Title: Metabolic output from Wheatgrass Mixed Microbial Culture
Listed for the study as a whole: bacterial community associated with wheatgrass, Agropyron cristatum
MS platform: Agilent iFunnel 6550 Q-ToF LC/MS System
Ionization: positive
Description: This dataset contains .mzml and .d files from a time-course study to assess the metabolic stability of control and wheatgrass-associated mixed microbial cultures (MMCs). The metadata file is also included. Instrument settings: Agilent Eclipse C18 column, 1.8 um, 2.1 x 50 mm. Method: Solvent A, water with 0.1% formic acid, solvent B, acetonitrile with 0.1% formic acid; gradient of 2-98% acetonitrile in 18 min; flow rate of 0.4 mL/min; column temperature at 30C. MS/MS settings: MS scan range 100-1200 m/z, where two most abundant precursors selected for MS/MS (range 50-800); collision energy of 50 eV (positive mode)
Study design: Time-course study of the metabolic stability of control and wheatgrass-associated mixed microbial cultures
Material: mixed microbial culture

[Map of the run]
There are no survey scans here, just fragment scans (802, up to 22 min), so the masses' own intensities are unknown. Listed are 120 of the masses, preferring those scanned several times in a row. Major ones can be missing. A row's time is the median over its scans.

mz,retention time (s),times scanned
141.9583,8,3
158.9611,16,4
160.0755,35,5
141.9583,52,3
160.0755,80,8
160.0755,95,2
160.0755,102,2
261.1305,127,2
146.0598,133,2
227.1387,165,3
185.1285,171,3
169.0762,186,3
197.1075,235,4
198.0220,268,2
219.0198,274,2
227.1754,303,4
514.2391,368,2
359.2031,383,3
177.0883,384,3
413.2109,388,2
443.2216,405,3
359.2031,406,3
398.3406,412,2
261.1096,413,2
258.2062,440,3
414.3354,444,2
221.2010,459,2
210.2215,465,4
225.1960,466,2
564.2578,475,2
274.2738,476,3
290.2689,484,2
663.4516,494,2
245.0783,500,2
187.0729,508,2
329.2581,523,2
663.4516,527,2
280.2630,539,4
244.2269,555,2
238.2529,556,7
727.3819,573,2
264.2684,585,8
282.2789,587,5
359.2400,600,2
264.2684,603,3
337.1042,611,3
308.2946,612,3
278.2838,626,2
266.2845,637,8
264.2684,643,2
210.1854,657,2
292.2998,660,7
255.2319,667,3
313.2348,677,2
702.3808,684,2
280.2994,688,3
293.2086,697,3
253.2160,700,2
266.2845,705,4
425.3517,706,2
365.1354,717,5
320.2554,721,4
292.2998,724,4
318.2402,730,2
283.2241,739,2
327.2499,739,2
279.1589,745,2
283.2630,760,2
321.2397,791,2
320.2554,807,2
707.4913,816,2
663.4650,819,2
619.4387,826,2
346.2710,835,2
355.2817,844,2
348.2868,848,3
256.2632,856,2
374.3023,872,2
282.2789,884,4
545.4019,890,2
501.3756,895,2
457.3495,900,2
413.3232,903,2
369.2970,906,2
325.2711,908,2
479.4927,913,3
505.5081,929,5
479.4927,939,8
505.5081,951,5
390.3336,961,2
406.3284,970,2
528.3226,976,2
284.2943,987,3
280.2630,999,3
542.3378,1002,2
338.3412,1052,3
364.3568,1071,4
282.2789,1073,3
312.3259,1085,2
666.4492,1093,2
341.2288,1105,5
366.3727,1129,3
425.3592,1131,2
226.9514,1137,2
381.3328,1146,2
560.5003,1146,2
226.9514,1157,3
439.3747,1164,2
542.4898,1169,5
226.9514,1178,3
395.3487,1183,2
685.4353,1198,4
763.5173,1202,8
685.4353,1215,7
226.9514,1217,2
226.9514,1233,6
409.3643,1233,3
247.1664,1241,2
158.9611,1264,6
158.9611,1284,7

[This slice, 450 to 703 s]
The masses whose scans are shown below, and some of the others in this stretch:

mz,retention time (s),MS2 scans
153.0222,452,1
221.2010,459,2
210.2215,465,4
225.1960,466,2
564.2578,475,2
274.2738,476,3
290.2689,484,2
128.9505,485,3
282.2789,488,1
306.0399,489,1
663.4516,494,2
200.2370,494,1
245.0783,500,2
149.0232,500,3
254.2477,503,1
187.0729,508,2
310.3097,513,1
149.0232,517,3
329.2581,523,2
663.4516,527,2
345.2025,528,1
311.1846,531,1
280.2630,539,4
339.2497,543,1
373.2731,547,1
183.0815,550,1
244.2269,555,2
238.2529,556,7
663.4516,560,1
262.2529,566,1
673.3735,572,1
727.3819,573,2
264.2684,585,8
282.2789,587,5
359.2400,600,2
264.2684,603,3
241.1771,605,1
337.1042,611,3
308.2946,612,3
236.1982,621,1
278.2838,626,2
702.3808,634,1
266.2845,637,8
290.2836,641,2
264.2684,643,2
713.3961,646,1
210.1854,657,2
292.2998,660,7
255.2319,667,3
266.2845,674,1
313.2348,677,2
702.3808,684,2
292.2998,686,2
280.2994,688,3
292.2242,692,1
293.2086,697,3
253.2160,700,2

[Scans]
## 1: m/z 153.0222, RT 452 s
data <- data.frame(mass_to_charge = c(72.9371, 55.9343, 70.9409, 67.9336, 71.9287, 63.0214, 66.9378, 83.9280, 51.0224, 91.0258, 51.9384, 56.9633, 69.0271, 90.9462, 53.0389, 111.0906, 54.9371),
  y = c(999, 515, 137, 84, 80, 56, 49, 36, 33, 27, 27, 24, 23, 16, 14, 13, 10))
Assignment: Reads as inorganic or metal-containing ion. Estimated probability 0.65.

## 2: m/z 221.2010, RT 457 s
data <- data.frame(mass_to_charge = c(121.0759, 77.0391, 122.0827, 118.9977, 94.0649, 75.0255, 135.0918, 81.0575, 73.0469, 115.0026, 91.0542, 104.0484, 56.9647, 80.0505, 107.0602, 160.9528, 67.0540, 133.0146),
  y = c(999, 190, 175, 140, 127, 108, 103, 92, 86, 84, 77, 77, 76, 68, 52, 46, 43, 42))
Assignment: Ion C14H25N2+, likely [M+H]+ of C14H24N2; structure open. Estimated probability 0.93.
Peak assignments:
  67.0540: C5H7+ (C9H18N2 lost)
  77.0391: C6H5+ (C8H20N2 lost)
  91.0542: C7H7+ (C7H18N2 lost)
  94.0649: C6H8N+ (C8H17N lost)
  104.0484: C7H6N+
  107.0602: C6H7N2+ (C8H18 lost)
  121.0759: C7H9N2+ (C7H16 lost)
  122.0827: C7H10N2+•
  135.0918: C8H11N2+ (C6H14 lost)

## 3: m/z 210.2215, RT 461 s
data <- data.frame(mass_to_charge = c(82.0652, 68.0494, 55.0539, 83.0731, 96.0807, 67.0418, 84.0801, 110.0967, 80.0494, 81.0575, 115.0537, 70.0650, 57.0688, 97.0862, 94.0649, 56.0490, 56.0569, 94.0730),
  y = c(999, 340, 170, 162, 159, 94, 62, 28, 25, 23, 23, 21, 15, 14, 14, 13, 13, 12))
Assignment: Ion C14H28N+, likely [M+H]+ of C14H27N; structure open. Estimated probability 0.97.
Possible structures for C14H27N [M+H]+ (probability):
  5-decyl-2,3-dihydro-1H-pyrrole, CCCCCCCCCCC1=CCCN1 (0.19)
  CCCCCCCCCC1CCN=C1C (in silico) (0.15)
  not listed (0.66)
Peak assignments:
  55.0539: C4H7+ (C10H21N lost)
  68.0494: C4H6N+ (C10H22 lost)
  82.0652: C5H8N+ (C9H20 lost)
  84.0801: C5H10N+ (C9H18 lost)
  96.0807: C6H10N+ (C8H18 lost)

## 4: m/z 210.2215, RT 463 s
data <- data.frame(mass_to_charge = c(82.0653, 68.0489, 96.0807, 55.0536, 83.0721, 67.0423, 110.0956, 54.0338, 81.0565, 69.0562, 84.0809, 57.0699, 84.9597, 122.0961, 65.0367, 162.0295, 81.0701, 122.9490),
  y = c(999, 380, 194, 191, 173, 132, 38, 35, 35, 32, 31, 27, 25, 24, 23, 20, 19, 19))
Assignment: Ion C14H28N+, likely [M+H]+ of C14H27N; structure open. Estimated probability 0.97.
Possible structures for C14H27N [M+H]+ (probability):
  5-decyl-2,3-dihydro-1H-pyrrole, CCCCCCCCCCC1=CCCN1 (0.19)
  CCCCCCCCCC1CCN=C1C (in silico) (0.15)
  not listed (0.66)
Peak assignments:
  55.0536: C4H7+ (C10H21N lost)
  68.0489: C4H6N+ (C10H22 lost)
  82.0653: C5H8N+ (C9H20 lost)
  96.0807: C6H10N+ (C8H18 lost)

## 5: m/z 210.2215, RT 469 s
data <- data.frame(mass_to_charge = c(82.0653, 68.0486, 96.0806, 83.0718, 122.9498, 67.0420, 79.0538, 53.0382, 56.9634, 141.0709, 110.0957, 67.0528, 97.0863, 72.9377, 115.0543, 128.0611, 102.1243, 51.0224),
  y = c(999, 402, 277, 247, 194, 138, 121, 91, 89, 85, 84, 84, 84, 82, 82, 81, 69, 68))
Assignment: Ion C14H28N+, likely [M+H]+ of C14H27N; structure open. Estimated probability 0.74.
Possible structures for C14H27N [M+H]+ (probability):
  Koreenceine B, CCCCCCCCCC1=NCCCC1 (0.38)
  Tetradecanenitrile, CCCCCCCCCCCCCC#N (0.03)
  not listed (0.59)
Peak assignments:
  51.0224: C4H3+
  53.0382: C4H5+ (C10H23N lost)
  68.0486: C4H6N+ (C10H22 lost)
  79.0538: C6H7+
  82.0653: C5H8N+ (C9H20 lost)
  96.0806: C6H10N+ (C8H18 lost)
  110.0957: C7H12N+ (C7H16 lost)

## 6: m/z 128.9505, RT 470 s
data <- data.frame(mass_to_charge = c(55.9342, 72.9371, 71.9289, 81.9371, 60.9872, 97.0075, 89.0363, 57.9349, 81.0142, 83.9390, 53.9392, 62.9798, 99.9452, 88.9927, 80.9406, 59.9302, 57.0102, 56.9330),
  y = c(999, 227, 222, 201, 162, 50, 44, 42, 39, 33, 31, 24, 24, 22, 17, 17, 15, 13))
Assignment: Reads as inorganic or metal-containing ion. Estimated probability 0.80.

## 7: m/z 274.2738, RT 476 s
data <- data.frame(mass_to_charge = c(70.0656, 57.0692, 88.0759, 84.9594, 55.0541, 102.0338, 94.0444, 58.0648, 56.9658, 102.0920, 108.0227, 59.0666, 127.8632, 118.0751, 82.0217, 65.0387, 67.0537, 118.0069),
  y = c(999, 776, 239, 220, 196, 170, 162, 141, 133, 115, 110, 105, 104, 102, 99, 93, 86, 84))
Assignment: Ion C16H36NO2+, likely [M+H]+ of C16H35NO2; structure open. Estimated probability 0.85.
Possible structures (probability):
  Lauryldiethanolamine, CCCCCCCCCCCCN(CCO)CCO as [M+H]+ (0.35)
  Palmitic acid, CCCCCCCCCCCCCCCC(=O)O as [M+NH4]+ (0.12)
  not listed (0.53)
Peak assignments:
  55.0541: C4H7+
  57.0692: C4H9+
  58.0648: C3H8N+
  65.0387: C5H5+
  67.0537: C5H7+
  70.0656: C4H8N+
  88.0759: C4H10NO+ (C12H26O lost)
  102.0920: C5H12NO+ (C11H24O lost)

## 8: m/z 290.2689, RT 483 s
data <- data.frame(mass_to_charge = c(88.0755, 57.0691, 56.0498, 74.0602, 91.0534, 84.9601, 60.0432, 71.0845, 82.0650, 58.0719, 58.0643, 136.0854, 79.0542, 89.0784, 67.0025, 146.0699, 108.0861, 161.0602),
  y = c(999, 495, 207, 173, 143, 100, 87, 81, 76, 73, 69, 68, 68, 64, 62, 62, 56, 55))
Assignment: Ion C16H36NO3+, likely [M+H]+ of C16H35NO3; structure open. Estimated probability 0.82.
Peak assignments:
  56.0498: C3H6N+
  57.0691: C4H9+
  58.0643: C3H8N+
  71.0845: C5H11+
  74.0602: C3H8NO+
  79.0542: C6H7+
  82.0650: C5H8N+
  88.0755: C4H10NO+
  91.0534: C7H7+

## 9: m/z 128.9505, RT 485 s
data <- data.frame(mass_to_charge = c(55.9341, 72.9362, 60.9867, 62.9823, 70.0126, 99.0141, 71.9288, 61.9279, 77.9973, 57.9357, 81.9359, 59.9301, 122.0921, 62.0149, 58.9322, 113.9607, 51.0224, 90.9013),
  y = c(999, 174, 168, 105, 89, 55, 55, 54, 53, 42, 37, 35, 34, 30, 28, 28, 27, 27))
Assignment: Reads as inorganic or metal-containing ion. Estimated probability 0.80.

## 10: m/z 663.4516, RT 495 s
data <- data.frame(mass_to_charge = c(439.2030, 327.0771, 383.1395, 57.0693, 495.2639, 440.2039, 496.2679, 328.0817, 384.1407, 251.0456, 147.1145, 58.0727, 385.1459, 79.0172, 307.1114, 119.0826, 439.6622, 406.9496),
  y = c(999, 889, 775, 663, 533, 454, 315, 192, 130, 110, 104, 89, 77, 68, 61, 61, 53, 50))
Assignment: [M+H]+ of C42H63O4P; probably Tris(2,4-di-tert-butylphenyl)phosphate, CC(C)(C)c1ccc(OP(=O)(Oc2ccc(C(C)(C)C)cc2C(C)(C)C)Oc2ccc(C(C)(C)C)cc2C(C)(C)C)c(C(C)(C)C)c1 or a near isomer. Estimated probability 0.74. Class: Organic phosphoric acids and derivatives.
Possible structures for C42H63O4P [M+H]+ (probability):
  Tris(2,4-di-tert-butylphenyl)phosphate, CC(C)(C)c1ccc(OP(=O)(Oc2ccc(C(C)(C)C)cc2C(C)(C)C)Oc2ccc(C(C)(C)C)cc2C(C)(C)C)c(C(C)(C)C)c1 (0.39)
  tris(3,5-ditert-butylphenyl) phosphate, CC(C)(C)c1cc(OP(=O)(Oc2cc(C(C)(C)C)cc(C(C)(C)C)c2)Oc2cc(C(C)(C)C)cc(C(C)(C)C)c2)cc(C(C)(C)C)c1 (0.03)
  not listed (0.58)
Peak assignments:
  57.0693: C4H9+
  79.0172: C5H3O+
  251.0456: C12H12O4P+
  307.1114: C23H15O+
  327.0771: C18H16O4P+
  383.1395: C22H24O4P+
  439.2030: C26H32O4P+
  495.2639: C30H40O4P+ (C12H24 lost)

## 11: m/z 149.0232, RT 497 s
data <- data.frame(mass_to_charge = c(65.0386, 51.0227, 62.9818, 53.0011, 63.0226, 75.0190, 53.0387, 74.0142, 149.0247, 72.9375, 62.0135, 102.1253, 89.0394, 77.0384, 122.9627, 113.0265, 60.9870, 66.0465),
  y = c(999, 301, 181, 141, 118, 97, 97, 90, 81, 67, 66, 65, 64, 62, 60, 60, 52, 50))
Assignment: Ion formula C8H5O3+; adduct and structure open. A better scan would help confirm this. Estimated probability 0.96.
Peak assignments:
  51.0227: C4H3+ (C4H2O3 lost)
  53.0011: C3HO+ (C5H4O2 lost)
  63.0226: C5H3+ (C3H2O3 lost)
  65.0386: C5H5+ (C3O3 lost)
  77.0384: C6H5+ (C2O3 lost)
  149.0247: precursor

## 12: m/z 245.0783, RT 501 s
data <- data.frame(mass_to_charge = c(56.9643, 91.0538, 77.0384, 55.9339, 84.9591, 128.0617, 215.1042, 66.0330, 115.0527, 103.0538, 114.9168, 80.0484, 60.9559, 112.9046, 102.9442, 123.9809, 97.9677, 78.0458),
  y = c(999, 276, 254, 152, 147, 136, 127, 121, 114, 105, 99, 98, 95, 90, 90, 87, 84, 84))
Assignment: Best ion formula, uncertain: C12H14NaO4+. Much of the strong signal is not assigned to this ion.

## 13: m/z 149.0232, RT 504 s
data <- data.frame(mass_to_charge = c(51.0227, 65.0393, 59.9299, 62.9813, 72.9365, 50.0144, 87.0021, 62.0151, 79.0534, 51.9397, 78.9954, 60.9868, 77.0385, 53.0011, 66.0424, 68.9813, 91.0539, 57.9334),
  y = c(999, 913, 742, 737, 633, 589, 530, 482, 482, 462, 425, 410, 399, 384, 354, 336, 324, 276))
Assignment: Ion formula C8H5O3+; adduct and structure open. Much of the strong signal is not assigned to this ion.

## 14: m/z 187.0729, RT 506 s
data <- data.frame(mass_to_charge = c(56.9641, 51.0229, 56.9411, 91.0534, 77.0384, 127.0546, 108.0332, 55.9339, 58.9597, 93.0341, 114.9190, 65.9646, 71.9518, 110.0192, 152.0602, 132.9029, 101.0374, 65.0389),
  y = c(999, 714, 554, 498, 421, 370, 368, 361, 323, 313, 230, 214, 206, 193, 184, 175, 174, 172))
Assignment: Best ion formula, uncertain: C10H12NaO2+. A better scan would help confirm this. Much of the strong signal is not assigned to this ion.

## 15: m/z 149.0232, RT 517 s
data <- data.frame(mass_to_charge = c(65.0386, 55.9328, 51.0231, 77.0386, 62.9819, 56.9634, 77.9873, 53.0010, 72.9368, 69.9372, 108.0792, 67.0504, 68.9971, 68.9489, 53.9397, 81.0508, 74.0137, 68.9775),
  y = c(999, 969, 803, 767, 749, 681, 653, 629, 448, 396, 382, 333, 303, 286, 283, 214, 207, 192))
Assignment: Ion formula C8H5O3+; adduct and structure open. Much of the strong signal is not assigned to this ion.

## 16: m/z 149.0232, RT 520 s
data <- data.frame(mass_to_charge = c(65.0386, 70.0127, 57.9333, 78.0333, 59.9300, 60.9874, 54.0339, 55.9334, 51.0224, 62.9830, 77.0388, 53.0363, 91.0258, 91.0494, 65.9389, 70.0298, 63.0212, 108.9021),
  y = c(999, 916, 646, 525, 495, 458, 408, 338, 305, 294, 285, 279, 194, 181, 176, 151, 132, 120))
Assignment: Ion formula C8H5O3+; adduct and structure open. Much of the strong signal is not assigned to this ion.

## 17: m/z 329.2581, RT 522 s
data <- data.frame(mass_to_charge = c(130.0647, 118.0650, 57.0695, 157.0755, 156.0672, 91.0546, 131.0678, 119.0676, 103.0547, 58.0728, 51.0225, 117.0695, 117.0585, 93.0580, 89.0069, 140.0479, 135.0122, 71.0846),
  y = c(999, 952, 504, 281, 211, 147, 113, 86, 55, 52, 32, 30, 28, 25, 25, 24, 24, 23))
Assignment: Best ion formula, uncertain: C21H33N2O+. Estimated probability 0.59.
Peak assignments:
  57.0695: C4H9+
  91.0546: C7H7+
  103.0547: C8H7+
  118.0650: C8H8N+
  130.0647: C9H8N+ (C12H25NO lost)
  156.0672: C10H8N2+•
  157.0755: C10H9N2+ (C11H24O lost)

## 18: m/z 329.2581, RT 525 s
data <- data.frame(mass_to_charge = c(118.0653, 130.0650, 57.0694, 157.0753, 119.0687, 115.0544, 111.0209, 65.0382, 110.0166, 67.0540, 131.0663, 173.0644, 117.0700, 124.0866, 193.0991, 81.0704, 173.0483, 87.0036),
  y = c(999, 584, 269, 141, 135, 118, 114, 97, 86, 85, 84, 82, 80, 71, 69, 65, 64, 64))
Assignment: Fragments with one fitting formula: 157.0753 C10H9N2+, 130.0650 C9H8N+, 124.0866 C6H10N3+, 118.0653 C8H8N+, 117.0700 C9H9+, 115.0544 C9H7+, 81.0704 C6H9+, 67.0540 C5H7+, 65.0382 C5H5+, 57.0694 C4H9+. Possible markers: 130.0650 (indole methylene). Tentative formulas, best first: C21H33N2O+, score 0.41.

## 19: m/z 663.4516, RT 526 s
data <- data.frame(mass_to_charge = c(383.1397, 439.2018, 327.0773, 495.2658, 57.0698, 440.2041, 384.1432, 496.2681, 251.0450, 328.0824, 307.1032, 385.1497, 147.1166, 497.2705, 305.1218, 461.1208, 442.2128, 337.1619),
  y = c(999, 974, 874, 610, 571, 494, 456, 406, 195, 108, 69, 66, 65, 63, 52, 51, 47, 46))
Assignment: [M+H]+ of C42H63O4P; probably Tris(2,4-di-tert-butylphenyl)phosphate, CC(C)(C)c1ccc(OP(=O)(Oc2ccc(C(C)(C)C)cc2C(C)(C)C)Oc2ccc(C(C)(C)C)cc2C(C)(C)C)c(C(C)(C)C)c1 or a near isomer. Estimated probability 0.75. Class: Organic phosphoric acids and derivatives.
Possible structures for C42H63O4P [M+H]+ (probability):
  Tris(2,4-di-tert-butylphenyl)phosphate, CC(C)(C)c1ccc(OP(=O)(Oc2ccc(C(C)(C)C)cc2C(C)(C)C)Oc2ccc(C(C)(C)C)cc2C(C)(C)C)c(C(C)(C)C)c1 (0.40)
  tris(3,5-ditert-butylphenyl) phosphate, CC(C)(C)c1cc(OP(=O)(Oc2cc(C(C)(C)C)cc(C(C)(C)C)c2)Oc2cc(C(C)(C)C)cc(C(C)(C)C)c2)cc(C(C)(C)C)c1 (0.03)
  not listed (0.57)
Peak assignments:
  57.0698: C4H9+
  147.1166: C11H15+
  327.0773: C18H16O4P+
  383.1397: C22H24O4P+
  439.2018: C26H32O4P+
  495.2658: C30H40O4P+ (C12H24 lost)

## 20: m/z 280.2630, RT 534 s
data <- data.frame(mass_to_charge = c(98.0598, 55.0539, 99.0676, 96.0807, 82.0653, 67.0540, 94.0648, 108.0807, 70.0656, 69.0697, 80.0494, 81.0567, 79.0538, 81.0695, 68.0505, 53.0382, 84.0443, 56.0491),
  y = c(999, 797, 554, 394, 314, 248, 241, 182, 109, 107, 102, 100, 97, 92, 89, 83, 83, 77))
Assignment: Ion C18H34NO+, likely [M+H]+ of C18H33NO; structure open. Estimated probability 0.86.
Peak assignments:
  53.0382: C4H5+
  55.0539: C4H7+
  56.0491: C3H6N+
  67.0540: C5H7+
  69.0697: C5H9+
  70.0656: C4H8N+
  79.0538: C6H7+
  80.0494: C5H6N+
  81.0695: C6H9+ (C12H25NO lost)
  82.0653: C5H8N+ (C13H26O lost)
  84.0443: C4H6NO+ (C14H28 lost)
  94.0648: C6H8N+ (C12H26O lost)
  96.0807: C6H10N+ (C12H24O lost)
  98.0598: C5H8NO+ (C13H26 lost)
  108.0807: C7H10N+ (C11H24O lost)

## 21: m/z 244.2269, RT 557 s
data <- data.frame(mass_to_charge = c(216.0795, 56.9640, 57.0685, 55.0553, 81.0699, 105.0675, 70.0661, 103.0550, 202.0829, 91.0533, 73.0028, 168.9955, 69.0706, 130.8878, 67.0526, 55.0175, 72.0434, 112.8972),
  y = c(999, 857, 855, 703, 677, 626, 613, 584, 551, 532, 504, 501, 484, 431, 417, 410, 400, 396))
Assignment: Best ion formula, uncertain: C14H30NO2+. Much of the strong signal is not assigned to this ion.

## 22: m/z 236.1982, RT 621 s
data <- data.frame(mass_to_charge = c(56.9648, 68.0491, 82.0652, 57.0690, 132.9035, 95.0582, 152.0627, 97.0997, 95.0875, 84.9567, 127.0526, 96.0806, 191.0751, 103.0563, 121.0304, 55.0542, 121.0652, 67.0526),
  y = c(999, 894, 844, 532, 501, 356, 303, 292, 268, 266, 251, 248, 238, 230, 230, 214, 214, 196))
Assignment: Best ion formula, uncertain: C13H27NNaO+. This ion alone may not settle the call. Much of the strong signal is not assigned to this ion.

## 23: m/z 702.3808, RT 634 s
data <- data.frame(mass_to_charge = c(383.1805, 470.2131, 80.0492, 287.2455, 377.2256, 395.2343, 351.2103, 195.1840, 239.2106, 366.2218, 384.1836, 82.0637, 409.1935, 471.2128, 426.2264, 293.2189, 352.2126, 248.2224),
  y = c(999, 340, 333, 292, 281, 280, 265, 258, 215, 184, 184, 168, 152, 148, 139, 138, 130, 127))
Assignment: Fragments with one fitting formula: 80.0492 C5H6N+.

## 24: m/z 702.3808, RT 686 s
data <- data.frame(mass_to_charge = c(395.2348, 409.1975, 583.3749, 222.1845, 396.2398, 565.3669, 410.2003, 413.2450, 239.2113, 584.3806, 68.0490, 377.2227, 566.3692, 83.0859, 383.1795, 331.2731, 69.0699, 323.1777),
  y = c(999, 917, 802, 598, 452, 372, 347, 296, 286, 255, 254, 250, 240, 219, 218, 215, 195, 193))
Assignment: Fragments with one fitting formula: 83.0859 C6H11+, 69.0699 C5H9+, 68.0490 C4H6N+.

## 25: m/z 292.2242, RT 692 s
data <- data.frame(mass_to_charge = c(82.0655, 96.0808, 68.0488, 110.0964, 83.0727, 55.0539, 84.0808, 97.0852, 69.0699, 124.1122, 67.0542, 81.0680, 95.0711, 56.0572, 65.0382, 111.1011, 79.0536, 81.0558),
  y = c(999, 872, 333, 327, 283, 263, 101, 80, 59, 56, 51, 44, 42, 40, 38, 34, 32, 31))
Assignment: Best ion formula, uncertain: C16H31NNaO2+. This ion alone may not settle the call. Estimated probability 0.87.
Peak assignments:
  55.0539: C4H7+
  67.0542: C5H7+
  68.0488: C4H6N+
  69.0699: C5H9+
  82.0655: C5H8N+
  84.0808: C5H10N+
  96.0808: C6H10N+ (C10H21NaO2 lost)
  110.0964: C7H12N+ (C9H19NaO2 lost)
  124.1122: C8H14N+ (C8H17NaO2 lost)

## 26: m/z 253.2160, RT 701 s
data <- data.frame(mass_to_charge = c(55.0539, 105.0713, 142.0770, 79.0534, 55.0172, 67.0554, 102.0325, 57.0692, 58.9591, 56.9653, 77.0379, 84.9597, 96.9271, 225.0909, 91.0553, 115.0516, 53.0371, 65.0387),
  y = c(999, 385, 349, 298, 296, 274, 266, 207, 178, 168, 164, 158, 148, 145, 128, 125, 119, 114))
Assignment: Best ion formula, uncertain: C16H29O2+.

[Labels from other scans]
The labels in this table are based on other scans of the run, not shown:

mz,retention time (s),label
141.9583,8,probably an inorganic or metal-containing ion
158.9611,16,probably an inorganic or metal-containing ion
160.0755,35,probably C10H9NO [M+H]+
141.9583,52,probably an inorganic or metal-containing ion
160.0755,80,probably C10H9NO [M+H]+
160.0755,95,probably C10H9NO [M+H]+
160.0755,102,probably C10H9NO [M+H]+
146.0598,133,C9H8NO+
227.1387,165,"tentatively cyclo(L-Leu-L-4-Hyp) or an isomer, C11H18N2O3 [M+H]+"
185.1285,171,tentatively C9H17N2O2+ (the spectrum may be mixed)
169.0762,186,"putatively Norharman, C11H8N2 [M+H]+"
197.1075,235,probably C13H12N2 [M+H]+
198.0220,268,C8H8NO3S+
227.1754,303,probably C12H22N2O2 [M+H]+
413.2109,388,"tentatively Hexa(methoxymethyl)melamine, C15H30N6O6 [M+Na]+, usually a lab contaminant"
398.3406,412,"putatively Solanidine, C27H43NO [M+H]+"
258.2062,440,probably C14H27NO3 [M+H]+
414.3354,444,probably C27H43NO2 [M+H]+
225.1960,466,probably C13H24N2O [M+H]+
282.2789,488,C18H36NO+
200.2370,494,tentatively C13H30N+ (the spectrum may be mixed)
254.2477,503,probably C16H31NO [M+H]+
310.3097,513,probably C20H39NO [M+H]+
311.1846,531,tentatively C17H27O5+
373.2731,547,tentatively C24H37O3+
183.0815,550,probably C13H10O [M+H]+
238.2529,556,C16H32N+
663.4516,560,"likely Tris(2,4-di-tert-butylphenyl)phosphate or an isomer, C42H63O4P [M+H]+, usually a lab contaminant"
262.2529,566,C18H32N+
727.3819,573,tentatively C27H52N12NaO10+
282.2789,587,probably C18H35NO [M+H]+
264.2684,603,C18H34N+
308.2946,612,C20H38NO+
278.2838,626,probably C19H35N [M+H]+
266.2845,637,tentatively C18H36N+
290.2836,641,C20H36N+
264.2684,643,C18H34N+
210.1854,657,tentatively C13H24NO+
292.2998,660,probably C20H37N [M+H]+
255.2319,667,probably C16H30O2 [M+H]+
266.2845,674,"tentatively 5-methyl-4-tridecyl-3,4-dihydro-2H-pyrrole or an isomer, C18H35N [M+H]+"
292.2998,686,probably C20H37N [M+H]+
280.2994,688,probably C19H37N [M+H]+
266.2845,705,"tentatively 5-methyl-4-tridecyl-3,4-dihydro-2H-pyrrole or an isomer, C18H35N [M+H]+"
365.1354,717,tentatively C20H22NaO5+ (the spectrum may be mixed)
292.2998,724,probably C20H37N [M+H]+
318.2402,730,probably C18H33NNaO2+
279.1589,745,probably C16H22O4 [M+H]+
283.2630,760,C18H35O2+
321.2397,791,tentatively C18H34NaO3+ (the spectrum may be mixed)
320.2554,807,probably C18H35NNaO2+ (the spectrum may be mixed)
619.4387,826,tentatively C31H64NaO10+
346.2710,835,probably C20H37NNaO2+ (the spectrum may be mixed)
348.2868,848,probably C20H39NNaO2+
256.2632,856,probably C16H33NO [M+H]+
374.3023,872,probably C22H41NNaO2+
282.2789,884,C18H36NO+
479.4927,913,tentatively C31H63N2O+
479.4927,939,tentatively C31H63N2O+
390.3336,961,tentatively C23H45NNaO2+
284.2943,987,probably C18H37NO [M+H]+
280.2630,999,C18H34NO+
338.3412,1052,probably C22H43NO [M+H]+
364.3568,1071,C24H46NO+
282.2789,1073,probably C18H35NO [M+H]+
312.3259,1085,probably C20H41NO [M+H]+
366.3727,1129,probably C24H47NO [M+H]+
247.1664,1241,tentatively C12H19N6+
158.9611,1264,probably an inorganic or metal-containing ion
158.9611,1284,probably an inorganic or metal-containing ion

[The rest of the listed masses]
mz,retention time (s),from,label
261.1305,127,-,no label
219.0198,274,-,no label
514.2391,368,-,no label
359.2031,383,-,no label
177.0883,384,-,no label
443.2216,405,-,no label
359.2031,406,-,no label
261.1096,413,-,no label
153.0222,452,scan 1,probably an inorganic or metal-containing ion
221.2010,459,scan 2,probably C14H24N2 [M+H]+
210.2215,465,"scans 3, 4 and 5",probably C14H27N [M+H]+
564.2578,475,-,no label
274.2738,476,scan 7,probably C16H35NO2 [M+H]+
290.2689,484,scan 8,probably C16H35NO3 [M+H]+
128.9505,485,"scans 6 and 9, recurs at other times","probably an inorganic or metal-containing ion (perhaps background, or a peak's tail)"
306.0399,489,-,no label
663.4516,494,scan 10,"likely Tris(2,4-di-tert-butylphenyl)phosphate or an isomer, C42H63O4P [M+H]+, usually a lab contaminant"
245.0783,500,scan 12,tentatively C12H14NaO4+ (the spectrum may be mixed)
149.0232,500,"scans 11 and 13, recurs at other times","probably C8H5O3+ (perhaps background, or a peak's tail)"
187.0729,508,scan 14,tentatively C10H12NaO2+ (the spectrum may be mixed)
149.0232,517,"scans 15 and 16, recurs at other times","probably C8H5O3+ (the spectrum may be mixed) (perhaps background, or a peak's tail)"
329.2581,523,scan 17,tentatively C21H33N2O+
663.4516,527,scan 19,"likely Tris(2,4-di-tert-butylphenyl)phosphate or an isomer, C42H63O4P [M+H]+, usually a lab contaminant"
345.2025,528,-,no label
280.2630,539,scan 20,probably C18H33NO [M+H]+
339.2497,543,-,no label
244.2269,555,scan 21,tentatively C14H30NO2+ (the spectrum may be mixed)
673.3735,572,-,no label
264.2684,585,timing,probably [M+H-H2O]+ of the molecule that gives 282.2789 (C18H35NO)
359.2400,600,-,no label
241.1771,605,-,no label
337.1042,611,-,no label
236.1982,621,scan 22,tentatively C13H27NNaO+ (the spectrum may be mixed)
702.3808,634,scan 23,no label
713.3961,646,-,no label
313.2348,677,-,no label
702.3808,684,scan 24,no label
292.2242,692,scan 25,tentatively C16H31NNaO2+
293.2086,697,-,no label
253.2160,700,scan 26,tentatively C16H29O2+
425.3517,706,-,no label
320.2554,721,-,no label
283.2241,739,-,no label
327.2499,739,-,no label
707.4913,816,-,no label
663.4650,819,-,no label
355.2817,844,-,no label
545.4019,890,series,"likely an ethoxylated polymer, in a series with steps of C2H4O"
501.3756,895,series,"likely an ethoxylated polymer, in a series with steps of C2H4O"
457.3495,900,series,"likely an ethoxylated polymer, in a series with steps of C2H4O"
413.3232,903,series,"likely an ethoxylated polymer, in a series with steps of C2H4O"
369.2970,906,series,"likely an ethoxylated polymer, in a series with steps of C2H4O"
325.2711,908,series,"likely an ethoxylated polymer, in a series with steps of C2H4O"
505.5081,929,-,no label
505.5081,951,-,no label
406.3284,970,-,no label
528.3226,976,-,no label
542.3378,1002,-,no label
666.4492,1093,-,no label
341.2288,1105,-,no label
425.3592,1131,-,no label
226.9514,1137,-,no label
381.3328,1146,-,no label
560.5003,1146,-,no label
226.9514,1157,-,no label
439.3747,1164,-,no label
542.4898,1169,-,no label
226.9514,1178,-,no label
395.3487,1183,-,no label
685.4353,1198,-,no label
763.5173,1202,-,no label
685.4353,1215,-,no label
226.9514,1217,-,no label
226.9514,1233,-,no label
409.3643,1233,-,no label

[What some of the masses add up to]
- At 587 s, 2 masses probably come from one molecule, C18H35NO: 282.2789 [M+H]+ and 264.2684 [M+H-H2O]+.